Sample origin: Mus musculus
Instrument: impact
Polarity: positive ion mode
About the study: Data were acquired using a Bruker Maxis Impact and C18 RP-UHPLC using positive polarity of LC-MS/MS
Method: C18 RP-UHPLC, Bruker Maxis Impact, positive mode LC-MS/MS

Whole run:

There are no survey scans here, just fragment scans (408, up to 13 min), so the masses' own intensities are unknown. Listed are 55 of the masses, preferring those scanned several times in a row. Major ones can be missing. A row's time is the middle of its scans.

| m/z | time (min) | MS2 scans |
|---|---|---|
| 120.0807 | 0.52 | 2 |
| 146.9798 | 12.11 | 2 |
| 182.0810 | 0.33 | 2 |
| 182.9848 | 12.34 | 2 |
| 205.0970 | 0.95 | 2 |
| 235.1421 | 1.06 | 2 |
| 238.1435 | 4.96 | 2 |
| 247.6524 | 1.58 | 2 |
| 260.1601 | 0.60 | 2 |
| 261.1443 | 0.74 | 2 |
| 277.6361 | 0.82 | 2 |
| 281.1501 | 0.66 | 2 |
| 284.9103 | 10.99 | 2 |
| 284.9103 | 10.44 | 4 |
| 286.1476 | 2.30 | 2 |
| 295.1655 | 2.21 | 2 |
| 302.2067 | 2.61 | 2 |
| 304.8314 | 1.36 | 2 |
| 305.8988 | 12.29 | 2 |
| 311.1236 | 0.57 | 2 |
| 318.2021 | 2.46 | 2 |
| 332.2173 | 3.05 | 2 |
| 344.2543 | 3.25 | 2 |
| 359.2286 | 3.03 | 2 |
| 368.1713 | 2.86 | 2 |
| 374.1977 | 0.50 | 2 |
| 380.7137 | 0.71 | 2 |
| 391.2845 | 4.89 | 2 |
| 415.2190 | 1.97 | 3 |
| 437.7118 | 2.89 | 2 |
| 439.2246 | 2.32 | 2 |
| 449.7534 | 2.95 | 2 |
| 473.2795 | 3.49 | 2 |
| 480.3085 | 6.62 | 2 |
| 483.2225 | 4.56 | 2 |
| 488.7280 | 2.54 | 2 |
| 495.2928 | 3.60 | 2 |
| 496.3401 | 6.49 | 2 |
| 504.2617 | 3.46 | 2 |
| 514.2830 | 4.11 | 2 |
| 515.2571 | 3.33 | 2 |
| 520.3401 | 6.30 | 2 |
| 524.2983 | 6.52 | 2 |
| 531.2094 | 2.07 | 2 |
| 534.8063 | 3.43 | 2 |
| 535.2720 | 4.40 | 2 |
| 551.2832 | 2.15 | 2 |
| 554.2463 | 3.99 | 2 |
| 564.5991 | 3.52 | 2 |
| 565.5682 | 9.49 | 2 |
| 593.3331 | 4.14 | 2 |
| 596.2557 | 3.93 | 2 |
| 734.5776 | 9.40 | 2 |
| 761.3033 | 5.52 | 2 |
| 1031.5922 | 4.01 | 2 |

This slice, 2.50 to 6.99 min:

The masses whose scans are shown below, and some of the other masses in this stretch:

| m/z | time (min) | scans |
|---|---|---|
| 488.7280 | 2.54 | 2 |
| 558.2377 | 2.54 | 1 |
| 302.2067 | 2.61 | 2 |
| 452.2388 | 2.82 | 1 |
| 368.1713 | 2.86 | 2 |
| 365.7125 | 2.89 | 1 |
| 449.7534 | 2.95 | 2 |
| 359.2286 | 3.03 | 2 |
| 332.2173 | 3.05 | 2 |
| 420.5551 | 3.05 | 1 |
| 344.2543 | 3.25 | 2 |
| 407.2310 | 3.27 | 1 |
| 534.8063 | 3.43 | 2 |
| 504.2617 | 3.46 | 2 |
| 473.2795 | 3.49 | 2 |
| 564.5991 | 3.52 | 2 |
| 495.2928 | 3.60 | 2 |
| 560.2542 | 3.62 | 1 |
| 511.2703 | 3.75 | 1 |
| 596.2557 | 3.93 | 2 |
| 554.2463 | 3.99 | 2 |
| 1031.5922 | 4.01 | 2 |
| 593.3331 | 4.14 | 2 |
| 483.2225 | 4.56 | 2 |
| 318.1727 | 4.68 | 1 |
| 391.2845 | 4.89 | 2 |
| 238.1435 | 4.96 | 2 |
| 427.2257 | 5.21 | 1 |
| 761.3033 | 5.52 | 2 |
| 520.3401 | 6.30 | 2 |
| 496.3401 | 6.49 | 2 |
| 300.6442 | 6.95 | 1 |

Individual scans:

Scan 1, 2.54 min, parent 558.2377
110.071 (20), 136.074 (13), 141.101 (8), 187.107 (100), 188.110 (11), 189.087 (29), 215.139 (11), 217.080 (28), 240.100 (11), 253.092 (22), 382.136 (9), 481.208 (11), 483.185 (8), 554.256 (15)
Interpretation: By mass alone: 110.071 C5H8N3+. No confident formula. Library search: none.

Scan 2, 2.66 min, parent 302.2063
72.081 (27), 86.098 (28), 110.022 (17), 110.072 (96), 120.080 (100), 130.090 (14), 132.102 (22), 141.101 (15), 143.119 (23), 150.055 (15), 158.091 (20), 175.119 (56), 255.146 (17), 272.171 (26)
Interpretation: Ion C14H28N3O4+, likely [M+H]+ of C14H27N3O4; structure open. This scan alone may not settle the call.
Annotated peaks: 255.146 C13H21NO4+•; 150.055 C8H8NO2+; 143.119 C7H15N2O+; 141.101 C7H13N2O+; 132.102 C6H14NO2+; 110.072 C5H8N3+; 72.081 C4H10N+
Candidates for C14H27N3O4 [M+H]+, with the chance of each: Ala-Leu-Val, CC(C)CC(NC(=O)C(C)N)C(=O)NC(C(=O)O)C(C)C, p=9%; Ala-Ile-Val, CCC(C)C(NC(=O)C(C)N)C(=O)NC(C(=O)O)C(C)C, p=8%; something else, p=83%

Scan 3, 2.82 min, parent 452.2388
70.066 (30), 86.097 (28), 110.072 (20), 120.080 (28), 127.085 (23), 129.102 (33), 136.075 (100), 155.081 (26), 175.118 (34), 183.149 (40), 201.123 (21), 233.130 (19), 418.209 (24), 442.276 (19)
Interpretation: Tentative composition C20H35N3NaO7+. Another ion of the same compound would help confirm this.
Annotated peaks: 201.123 C9H17N2O3+; 183.149 C10H19N2O+; 155.081 C7H11N2O2+; 136.075 C8H10NO+; 110.072 C5H8N3+; 86.097 C5H12N+

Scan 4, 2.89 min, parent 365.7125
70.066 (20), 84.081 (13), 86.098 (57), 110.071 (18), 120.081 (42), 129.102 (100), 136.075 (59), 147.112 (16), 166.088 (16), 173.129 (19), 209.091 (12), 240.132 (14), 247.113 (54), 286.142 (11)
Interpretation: By mass alone: 110.071 C5H8N3+, 84.081 C5H10N+. No confident formula. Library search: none.

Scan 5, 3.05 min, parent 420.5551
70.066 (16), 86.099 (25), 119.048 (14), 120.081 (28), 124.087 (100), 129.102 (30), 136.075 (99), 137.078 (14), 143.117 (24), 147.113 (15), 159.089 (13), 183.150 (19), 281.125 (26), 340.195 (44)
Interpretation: By mass alone: 124.087 C6H10N3+. No confident formula. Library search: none.

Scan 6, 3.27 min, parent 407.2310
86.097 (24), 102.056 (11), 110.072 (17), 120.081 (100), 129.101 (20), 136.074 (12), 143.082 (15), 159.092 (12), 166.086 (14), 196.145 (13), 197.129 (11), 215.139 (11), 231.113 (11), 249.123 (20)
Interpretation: [M+H]+ of C20H30N4O5; a weak lead is Gln-Leu-Phe, CC(C)CC(NC(=O)C(N)CCC(N)=O)C(=O)NC(Cc1ccccc1)C(=O)O or something close to it. Class: Polypeptides.
Annotated peaks: 249.123 C13H17N2O3+; 231.113 C13H15N2O2+; 215.139 C10H19N2O3+; 197.129 C10H17N2O2+; 196.145 C10H18N3O+; 166.086 C9H12NO2+; 159.092 C10H11N2+; 143.082 C6H11N2O2+; 102.056 C4H8NO2+; 86.097 C5H12N+

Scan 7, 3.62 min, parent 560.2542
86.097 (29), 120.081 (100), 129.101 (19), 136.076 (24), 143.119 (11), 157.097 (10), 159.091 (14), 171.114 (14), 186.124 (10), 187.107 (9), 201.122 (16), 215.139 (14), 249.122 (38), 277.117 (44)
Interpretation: By mass alone: 157.097 C7H13N2O2+, 143.119 C7H15N2O+, 136.076 C8H10NO+, 86.097 C5H12N+. No confident formula. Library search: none.

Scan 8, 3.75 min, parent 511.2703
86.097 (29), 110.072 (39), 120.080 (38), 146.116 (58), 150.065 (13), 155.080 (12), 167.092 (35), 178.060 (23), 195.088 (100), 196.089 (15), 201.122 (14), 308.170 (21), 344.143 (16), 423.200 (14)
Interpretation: By mass alone: 86.097 C5H12N+. No confident formula. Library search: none.

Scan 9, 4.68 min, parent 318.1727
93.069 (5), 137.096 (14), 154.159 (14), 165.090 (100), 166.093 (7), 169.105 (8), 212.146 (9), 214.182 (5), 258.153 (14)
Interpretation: Ranked ion formulas (unconfirmed): C15H28NO4S+, score 0.68. If right, neutral C15H27NO4S, [M+H]+. Under C15H28NO4S+: assigned product ions: 258.153 C13H24NO2S+, 212.146 C12H22NS+, 169.105 C10H17S+, 165.090 C10H13O2+, 154.159 C10H20N+, 137.096 C9H13O+. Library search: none.

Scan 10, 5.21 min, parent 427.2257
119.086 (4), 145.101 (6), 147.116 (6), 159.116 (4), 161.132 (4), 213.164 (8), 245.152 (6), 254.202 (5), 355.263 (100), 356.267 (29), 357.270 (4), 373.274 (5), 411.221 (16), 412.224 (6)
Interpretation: By mass alone: 147.116 C11H15+, 145.101 C11H13+. No confident formula. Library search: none.

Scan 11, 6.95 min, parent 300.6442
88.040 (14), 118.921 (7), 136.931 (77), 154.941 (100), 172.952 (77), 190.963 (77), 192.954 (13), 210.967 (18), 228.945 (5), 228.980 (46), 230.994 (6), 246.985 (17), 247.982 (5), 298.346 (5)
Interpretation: Likely inorganic or metal-containing ion.

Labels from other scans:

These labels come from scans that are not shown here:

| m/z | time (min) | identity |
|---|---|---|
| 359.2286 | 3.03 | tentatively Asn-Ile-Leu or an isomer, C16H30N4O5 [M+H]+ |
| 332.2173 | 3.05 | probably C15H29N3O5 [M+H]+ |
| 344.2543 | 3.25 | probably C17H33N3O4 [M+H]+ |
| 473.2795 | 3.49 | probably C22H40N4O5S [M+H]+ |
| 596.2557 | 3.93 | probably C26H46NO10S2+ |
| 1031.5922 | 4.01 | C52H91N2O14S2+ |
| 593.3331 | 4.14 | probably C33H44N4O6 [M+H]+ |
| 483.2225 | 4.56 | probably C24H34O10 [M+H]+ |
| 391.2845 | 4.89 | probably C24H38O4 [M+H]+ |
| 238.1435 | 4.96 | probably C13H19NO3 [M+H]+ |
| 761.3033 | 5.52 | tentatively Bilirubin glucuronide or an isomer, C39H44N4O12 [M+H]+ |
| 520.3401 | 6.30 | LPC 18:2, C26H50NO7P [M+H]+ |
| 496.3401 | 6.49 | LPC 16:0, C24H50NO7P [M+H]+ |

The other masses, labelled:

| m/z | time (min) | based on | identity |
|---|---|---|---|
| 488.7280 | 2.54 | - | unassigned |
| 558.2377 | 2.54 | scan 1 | unassigned |
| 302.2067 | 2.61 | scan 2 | probably C14H27N3O4 [M+H]+ |
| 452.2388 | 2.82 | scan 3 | tentatively C20H35N3NaO7+ |
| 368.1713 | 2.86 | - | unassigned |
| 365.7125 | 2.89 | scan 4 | unassigned |
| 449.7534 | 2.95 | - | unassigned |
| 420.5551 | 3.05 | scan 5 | unassigned |
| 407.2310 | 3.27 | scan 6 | tentatively Gln-Leu-Phe or an isomer, C20H30N4O5 [M+H]+ |
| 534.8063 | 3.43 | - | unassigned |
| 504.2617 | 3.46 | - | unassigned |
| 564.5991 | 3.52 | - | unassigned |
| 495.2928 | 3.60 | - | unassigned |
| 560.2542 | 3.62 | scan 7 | unassigned |
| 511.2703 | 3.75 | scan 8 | unassigned |
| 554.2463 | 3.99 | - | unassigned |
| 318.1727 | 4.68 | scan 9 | unassigned |
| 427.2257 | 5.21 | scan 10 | unassigned |
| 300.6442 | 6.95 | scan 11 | probably an inorganic or metal-containing ion |